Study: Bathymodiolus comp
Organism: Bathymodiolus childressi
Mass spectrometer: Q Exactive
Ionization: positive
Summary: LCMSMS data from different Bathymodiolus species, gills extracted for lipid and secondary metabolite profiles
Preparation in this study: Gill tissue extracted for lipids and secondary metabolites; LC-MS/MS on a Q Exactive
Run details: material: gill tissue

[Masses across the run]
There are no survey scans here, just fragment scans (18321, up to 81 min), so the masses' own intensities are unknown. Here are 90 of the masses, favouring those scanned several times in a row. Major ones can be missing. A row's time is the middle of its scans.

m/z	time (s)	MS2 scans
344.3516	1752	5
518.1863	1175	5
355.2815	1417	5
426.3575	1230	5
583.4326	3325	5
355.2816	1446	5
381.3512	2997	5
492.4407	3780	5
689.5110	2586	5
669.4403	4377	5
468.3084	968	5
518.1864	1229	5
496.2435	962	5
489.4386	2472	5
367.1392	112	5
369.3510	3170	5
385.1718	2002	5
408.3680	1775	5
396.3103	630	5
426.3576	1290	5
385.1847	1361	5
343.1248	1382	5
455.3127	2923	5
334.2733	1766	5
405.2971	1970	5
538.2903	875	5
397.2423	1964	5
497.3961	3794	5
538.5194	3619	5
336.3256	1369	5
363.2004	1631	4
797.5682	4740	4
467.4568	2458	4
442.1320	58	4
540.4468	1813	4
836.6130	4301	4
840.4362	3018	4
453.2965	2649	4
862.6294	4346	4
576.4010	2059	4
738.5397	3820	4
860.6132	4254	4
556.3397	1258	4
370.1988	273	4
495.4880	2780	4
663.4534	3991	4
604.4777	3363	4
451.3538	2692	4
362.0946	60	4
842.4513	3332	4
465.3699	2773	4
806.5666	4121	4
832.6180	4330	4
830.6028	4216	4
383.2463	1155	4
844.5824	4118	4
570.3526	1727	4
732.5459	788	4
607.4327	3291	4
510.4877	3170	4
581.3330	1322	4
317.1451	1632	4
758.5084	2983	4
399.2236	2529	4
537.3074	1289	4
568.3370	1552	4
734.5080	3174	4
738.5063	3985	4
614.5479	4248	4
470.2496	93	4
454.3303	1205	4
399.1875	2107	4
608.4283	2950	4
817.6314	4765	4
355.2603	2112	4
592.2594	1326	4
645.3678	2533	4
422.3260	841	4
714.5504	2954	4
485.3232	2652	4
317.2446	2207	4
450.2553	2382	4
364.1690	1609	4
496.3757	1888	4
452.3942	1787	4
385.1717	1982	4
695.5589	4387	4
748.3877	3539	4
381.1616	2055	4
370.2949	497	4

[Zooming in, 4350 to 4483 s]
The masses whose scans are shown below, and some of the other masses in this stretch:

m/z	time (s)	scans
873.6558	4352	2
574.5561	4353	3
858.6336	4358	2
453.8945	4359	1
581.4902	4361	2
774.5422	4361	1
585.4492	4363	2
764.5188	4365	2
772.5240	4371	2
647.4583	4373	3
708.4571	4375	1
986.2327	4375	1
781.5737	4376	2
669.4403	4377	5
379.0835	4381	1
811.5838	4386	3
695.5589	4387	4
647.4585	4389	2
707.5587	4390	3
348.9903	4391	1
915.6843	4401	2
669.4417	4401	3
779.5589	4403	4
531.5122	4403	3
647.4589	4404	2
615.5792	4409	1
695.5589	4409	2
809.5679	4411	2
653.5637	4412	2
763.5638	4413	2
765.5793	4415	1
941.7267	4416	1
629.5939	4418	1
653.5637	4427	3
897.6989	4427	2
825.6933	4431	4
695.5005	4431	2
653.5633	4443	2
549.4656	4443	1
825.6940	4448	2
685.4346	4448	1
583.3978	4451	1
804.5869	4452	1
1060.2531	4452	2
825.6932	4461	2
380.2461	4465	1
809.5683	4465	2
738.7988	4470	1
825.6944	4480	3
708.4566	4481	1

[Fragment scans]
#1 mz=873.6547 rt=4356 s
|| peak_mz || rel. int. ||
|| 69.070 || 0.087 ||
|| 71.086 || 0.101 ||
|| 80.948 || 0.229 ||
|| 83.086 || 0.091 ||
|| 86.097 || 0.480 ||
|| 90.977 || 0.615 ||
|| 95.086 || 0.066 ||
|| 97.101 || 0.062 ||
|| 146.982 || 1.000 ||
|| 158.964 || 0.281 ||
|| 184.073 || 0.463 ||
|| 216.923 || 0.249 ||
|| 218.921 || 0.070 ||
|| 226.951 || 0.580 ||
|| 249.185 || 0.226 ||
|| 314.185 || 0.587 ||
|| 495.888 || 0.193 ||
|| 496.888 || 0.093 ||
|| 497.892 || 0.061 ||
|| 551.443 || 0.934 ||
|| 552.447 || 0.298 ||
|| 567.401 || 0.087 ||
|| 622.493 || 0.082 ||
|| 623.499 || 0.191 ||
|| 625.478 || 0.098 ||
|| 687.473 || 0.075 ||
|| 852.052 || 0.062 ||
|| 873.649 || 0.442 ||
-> Small ions: 97.101 C7H13+, 95.086 C7H11+, 86.097 C5H12N+, 83.086 C6H11+, 71.086 C5H11+, 69.070 C5H9+.

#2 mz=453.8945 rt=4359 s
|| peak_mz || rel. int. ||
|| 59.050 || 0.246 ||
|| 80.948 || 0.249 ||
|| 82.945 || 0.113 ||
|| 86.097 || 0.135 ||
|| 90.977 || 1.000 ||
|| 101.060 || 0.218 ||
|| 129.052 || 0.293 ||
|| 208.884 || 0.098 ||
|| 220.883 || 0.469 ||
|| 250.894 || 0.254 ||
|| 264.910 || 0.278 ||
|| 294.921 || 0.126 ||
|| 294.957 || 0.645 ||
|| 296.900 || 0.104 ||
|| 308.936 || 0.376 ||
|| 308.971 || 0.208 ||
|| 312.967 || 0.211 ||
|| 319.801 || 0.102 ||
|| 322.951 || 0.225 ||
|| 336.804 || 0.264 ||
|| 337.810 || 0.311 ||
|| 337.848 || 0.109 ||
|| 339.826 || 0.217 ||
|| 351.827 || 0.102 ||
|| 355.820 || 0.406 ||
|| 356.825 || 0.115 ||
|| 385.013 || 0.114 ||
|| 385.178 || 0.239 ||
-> Reads as inorganic or metal-containing ion. Estimated probability 0.80.

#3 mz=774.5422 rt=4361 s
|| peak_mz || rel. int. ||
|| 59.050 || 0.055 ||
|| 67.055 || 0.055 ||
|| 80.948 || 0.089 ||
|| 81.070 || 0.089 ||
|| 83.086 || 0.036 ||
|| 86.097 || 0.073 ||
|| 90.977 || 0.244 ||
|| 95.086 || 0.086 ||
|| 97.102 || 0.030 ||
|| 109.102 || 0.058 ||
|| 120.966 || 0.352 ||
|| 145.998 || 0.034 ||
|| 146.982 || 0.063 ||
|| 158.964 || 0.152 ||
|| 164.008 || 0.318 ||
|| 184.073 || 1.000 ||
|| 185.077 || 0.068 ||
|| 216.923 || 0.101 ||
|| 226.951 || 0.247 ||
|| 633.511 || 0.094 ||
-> Tentative composition C43H78NNaO7P+. Estimated probability 0.79. Likely class: Glycerophospholipids.
Fragment ions:
- 164.008 C2H8NNaO4P+
- 146.982 C2H5NaO4P+
- 109.102 C8H13+
- 95.086 C7H11+
- 86.097 C5H12N+
- 81.070 C6H9+
- 67.055 C5H7+
- 59.050 C3H7O+

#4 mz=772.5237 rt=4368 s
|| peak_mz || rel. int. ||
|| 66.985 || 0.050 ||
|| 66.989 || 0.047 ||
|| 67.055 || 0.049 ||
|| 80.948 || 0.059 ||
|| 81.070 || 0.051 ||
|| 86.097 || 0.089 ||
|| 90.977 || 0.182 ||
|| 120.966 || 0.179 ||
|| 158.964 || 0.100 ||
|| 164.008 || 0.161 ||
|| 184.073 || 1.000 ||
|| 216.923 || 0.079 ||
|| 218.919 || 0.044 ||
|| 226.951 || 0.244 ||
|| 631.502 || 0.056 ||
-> Small ions: 86.097 C5H12N+, 81.070 C6H9+.

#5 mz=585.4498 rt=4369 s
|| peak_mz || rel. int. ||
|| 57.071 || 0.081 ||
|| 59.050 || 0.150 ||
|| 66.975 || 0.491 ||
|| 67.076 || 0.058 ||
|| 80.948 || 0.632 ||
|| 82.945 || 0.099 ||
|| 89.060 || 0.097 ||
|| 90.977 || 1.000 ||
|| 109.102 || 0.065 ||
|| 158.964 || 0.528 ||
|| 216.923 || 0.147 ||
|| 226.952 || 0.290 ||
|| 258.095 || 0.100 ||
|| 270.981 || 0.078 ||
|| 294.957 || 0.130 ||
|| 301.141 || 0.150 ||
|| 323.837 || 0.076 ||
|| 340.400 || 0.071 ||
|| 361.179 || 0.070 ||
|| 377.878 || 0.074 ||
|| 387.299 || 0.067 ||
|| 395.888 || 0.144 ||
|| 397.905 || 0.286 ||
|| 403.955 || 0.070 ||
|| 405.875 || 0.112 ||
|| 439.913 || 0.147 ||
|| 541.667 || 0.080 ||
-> Small ions: 109.102 C8H13+, 89.060 C4H9O2+, 59.050 C3H7O+.

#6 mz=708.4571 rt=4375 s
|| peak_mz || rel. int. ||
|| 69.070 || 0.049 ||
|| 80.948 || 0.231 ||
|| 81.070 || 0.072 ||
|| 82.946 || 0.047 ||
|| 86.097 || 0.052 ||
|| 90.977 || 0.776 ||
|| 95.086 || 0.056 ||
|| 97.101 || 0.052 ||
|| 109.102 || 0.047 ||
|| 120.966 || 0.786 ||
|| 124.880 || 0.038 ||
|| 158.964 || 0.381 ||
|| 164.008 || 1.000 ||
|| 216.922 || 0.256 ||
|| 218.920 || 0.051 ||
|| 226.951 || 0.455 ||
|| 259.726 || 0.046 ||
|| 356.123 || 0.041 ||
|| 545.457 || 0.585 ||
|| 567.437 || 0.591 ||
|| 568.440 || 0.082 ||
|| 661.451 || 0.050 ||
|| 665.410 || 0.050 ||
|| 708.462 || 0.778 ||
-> Ion C37H68NNaO8P+, likely [M+Na]+ of C37H68NO8P; structure open.

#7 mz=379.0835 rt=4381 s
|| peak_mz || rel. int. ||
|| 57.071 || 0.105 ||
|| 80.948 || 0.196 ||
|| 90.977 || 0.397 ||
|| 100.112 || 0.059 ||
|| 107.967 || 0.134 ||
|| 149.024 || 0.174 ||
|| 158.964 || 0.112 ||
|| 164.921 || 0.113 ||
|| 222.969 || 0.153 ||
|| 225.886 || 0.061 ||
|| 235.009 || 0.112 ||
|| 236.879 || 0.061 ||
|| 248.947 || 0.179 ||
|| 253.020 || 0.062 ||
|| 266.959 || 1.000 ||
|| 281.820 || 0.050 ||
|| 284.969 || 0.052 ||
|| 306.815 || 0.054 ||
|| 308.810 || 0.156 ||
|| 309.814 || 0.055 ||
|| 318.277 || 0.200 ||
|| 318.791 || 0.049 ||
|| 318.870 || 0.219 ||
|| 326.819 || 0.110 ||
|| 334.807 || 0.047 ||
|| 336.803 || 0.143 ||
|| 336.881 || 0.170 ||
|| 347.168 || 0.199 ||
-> Likely iron adduct ion: FeC9H27N2O8S+. Estimated probability 0.53.

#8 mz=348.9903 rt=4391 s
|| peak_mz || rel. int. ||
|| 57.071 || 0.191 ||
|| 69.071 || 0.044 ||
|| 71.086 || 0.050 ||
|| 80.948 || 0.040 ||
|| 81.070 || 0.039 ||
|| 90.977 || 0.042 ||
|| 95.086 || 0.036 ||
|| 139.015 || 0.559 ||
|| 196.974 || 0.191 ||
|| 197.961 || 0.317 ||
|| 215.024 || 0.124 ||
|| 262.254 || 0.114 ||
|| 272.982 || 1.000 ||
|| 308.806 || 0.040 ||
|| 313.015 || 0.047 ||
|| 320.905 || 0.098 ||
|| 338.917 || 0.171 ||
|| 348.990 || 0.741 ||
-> [M+Na]+ of C9H18Cl3O4P; best candidate, uncertain: Tris(1-chloro-2-propyl)phosphate, CC(CCl)OP(=O)(OC(C)CCl)OC(C)CCl. Estimated probability 0.51. Likely class: Organic phosphoric acids and derivatives.
Fragment ions:
- 348.990 C9H18Cl3NaO4P+ (precursor)
- 313.015 C9H17Cl2NaO4P+ (HCl lost)
- 196.974 C3H8ClNaO4P+
- 71.086 C5H11+
- 69.071 C5H9+
- 57.071 C4H9+
Candidates for C9H18Cl3O4P [M+Na]+, with the chance of each:
- 0.51 Tris(1-chloro-2-propyl)phosphate, CC(CCl)OP(=O)(OC(C)CCl)OC(C)CCl
- 0.08 Tris(3-chloropropyl) phosphate, O=P(OCCCCl)(OCCCCl)OCCCCl
- 0.06 Tris(2-chloropropyl) phosphate, CC(Cl)COP(=O)(OCC(C)Cl)OCC(C)Cl
- 0.04 bis(1-chloropropan-2-yl) 2-chloropropyl phosphate, CC(Cl)COP(=O)(OC(C)CCl)OC(C)CCl
- 0.31 something else

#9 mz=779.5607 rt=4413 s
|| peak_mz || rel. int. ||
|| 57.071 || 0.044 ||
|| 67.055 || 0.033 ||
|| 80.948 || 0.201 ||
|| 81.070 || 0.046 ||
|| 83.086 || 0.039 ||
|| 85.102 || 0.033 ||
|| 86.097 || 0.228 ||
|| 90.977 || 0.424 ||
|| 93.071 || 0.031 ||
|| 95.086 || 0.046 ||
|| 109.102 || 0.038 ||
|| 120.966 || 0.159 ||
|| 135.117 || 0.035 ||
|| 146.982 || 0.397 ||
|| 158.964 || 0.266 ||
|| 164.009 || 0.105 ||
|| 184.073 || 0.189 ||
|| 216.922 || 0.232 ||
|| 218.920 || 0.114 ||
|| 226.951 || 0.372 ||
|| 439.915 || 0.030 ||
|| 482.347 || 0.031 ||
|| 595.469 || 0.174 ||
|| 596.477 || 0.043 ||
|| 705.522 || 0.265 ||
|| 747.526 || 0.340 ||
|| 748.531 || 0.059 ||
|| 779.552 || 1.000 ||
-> Small ions: 135.117 C10H15+, 109.102 C8H13+, 95.086 C7H11+, 93.071 C7H9+, 86.097 C5H12N+, 85.102 C6H13+, 83.086 C6H11+, 81.070 C6H9+.

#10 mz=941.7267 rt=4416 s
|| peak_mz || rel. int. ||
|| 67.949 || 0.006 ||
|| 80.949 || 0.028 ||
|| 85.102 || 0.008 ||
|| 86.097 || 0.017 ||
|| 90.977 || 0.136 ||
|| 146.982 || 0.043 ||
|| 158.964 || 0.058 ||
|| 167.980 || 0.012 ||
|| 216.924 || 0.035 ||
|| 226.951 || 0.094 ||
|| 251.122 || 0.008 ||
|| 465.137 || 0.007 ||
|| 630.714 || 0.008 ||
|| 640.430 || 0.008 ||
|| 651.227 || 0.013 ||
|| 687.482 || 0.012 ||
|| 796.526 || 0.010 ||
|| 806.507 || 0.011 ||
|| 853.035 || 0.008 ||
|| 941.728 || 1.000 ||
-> Small ions: 86.097 C5H12N+, 85.102 C6H13+.

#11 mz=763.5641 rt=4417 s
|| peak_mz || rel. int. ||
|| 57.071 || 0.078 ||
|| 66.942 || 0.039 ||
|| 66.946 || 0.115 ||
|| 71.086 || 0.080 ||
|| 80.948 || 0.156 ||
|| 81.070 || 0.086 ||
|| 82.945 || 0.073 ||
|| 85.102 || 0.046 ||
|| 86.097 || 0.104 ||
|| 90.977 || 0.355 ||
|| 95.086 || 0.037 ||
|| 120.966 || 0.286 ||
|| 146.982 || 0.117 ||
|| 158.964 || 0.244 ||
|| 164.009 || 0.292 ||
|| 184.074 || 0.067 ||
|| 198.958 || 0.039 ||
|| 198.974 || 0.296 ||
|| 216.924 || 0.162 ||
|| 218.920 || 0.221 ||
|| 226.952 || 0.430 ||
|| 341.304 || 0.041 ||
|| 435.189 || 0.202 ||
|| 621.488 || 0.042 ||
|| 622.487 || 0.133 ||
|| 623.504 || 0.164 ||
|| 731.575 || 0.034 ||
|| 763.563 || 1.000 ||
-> Small ions: 95.086 C7H11+, 86.097 C5H12N+, 85.102 C6H13+, 81.070 C6H9+, 71.086 C5H11+, 57.071 C4H9+.

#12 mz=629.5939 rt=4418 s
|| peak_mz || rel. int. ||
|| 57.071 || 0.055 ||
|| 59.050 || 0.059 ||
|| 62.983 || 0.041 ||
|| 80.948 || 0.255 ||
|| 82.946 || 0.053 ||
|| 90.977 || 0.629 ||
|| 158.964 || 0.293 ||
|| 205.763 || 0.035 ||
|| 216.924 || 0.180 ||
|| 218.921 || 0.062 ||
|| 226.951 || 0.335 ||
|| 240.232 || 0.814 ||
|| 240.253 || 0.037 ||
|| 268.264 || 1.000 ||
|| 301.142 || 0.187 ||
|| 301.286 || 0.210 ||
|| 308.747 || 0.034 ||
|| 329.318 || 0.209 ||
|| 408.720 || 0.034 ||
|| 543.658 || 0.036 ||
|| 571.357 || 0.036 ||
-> Small ions: 59.050 C3H7O+, 57.071 C4H9+.

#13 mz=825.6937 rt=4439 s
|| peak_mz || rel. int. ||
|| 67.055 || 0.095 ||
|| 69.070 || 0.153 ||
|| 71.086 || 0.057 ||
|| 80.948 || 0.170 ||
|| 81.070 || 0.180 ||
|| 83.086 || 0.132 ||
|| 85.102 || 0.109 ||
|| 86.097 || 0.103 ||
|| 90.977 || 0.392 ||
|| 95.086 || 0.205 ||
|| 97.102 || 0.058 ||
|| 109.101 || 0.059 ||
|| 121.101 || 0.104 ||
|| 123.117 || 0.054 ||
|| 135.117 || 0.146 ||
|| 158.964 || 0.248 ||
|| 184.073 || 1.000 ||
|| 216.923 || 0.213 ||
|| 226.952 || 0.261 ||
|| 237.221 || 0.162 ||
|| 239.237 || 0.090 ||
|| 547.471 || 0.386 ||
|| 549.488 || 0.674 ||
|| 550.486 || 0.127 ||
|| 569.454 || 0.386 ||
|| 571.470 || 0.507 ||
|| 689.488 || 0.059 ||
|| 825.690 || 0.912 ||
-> Small ions: 135.117 C10H15+, 123.117 C9H15+, 121.101 C9H13+, 109.101 C8H13+, 97.102 C7H13+, 95.086 C7H11+, 86.097 C5H12N+, 85.102 C6H13+, 83.086 C6H11+, 81.070 C6H9+, 71.086 C5H11+, 69.070 C5H9+, 67.055 C5H7+.

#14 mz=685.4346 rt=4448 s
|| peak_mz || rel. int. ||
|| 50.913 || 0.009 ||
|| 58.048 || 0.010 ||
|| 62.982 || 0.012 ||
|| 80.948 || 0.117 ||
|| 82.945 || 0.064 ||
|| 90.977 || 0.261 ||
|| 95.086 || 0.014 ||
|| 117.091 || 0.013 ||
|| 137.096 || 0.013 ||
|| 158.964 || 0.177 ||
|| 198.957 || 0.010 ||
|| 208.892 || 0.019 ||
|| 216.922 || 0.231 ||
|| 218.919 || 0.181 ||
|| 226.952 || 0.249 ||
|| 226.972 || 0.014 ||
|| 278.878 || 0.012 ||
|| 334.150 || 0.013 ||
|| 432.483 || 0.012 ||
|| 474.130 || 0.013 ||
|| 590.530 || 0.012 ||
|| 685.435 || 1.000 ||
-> Small ions: 117.091 C6H13O2+, 95.086 C7H11+.

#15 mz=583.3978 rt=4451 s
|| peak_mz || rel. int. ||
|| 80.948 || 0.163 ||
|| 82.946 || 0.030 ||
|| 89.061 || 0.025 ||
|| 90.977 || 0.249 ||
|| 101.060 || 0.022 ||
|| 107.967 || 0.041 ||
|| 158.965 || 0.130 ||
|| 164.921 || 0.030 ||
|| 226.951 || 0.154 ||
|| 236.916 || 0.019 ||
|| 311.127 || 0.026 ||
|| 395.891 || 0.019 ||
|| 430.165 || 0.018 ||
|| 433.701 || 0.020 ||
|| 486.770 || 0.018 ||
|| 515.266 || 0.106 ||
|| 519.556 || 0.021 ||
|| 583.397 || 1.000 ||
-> Small ions: 101.060 C5H9O2+, 89.061 C4H9O2+.

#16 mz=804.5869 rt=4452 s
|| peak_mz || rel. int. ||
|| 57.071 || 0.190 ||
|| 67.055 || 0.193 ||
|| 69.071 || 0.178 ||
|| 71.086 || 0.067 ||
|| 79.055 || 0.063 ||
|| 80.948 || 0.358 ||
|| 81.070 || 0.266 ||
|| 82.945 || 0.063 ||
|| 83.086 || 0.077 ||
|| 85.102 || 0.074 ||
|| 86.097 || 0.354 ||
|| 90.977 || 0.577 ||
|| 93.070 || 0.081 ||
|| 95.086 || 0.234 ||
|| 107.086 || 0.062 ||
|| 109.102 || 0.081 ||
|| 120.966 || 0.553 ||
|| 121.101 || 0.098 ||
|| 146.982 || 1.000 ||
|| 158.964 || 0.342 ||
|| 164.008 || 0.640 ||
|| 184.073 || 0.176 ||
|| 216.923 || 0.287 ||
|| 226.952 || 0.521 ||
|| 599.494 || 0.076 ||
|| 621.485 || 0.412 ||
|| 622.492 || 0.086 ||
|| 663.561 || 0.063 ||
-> Tentative composition C45H84NNaO7P+. Estimated probability 0.54.
Fragment ions:
- 164.008 C2H8NNaO4P+
- 146.982 C2H5NaO4P+
- 121.101 C9H13+
- 109.102 C8H13+
- 107.086 C8H11+
- 95.086 C7H11+
- 93.070 C7H9+
- 86.097 C5H12N+
- 85.102 C6H13+
- 83.086 C6H11+
- 81.070 C6H9+
- 79.055 C6H7+
- 71.086 C5H11+
- 69.071 C5H9+
- 67.055 C5H7+
- 57.071 C4H9+

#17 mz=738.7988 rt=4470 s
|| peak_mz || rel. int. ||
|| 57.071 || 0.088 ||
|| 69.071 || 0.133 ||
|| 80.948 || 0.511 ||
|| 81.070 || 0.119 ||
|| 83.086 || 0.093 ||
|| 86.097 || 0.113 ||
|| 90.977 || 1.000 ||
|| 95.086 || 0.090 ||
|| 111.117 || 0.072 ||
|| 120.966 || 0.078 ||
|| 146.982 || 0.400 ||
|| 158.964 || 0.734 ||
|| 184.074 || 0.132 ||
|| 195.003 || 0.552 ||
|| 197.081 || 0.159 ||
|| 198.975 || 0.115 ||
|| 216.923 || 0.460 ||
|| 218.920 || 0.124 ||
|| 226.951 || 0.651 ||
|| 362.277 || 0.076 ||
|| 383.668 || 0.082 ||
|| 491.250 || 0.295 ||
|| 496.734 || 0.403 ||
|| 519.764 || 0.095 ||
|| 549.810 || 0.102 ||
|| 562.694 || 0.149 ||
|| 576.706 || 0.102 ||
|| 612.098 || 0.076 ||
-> Small ions: 111.117 C8H15+, 95.086 C7H11+, 86.097 C5H12N+, 83.086 C6H11+, 81.070 C6H9+, 69.071 C5H9+.

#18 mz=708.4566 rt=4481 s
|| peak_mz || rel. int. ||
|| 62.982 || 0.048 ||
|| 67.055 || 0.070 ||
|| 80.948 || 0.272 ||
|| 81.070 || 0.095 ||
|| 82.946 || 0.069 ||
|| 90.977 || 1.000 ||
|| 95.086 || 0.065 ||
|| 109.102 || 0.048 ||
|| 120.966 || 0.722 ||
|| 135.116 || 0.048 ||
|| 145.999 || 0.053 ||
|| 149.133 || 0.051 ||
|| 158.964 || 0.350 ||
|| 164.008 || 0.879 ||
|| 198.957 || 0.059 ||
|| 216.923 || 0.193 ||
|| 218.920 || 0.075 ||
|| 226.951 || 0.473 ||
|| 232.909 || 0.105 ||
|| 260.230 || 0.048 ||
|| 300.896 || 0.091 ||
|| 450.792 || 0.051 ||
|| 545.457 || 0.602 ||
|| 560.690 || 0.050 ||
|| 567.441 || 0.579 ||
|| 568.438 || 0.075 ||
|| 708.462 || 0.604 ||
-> Composition C37H68NNaO8P+; not identified further.

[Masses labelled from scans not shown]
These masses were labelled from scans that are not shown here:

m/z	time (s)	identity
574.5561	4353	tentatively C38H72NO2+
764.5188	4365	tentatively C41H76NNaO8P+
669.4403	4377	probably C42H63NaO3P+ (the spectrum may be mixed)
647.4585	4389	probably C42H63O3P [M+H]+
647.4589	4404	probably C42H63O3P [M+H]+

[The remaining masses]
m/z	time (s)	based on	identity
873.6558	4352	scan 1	no label
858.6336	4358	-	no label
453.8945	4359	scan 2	probably an inorganic or metal-containing ion
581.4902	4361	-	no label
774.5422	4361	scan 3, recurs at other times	tentatively C43H78NNaO7P+ (perhaps background, or a peak's tail)
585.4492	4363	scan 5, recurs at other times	no label (perhaps background, or a peak's tail)
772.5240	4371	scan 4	no label
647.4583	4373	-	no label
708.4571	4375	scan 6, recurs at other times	probably C37H68NO8P [M+Na]+ (perhaps background, or a peak's tail)
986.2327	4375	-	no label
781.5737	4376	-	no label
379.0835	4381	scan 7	probably an iron adduct ion
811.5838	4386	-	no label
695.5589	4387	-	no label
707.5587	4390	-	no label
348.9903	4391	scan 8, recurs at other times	tentatively Tris(1-chloro-2-propyl)phosphate, C9H18Cl3O4P [M+Na]+, usually a lab contaminant (perhaps background, or a peak's tail)
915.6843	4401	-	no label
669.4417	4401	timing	probably [M+Na]+ of the molecule that gives 647.4589 (C42H63O3P)
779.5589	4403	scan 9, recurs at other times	no label (perhaps background, or a peak's tail)
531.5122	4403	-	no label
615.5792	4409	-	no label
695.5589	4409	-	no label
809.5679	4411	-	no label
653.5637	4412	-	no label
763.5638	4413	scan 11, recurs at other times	no label (perhaps background, or a peak's tail)
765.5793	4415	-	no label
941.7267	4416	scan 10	no label
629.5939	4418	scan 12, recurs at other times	no label (perhaps background, or a peak's tail)
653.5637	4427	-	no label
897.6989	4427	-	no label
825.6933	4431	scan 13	no label
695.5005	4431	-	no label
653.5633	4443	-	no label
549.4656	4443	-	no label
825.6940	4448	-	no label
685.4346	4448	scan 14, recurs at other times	no label (perhaps background, or a peak's tail)
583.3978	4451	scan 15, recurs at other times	no label (perhaps background, or a peak's tail)
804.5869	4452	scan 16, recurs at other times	tentatively C45H84NNaO7P+ (perhaps background, or a peak's tail)
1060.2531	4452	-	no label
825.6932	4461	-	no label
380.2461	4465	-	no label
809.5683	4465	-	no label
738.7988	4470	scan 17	no label
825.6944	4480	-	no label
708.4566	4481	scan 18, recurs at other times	probably C37H68NNaO8P+ (perhaps background, or a peak's tail)

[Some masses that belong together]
- At 4404 s, 2 masses probably come from one molecule, C42H63O3P: 647.4589 [M+H]+ and 669.4417 [M+Na]+.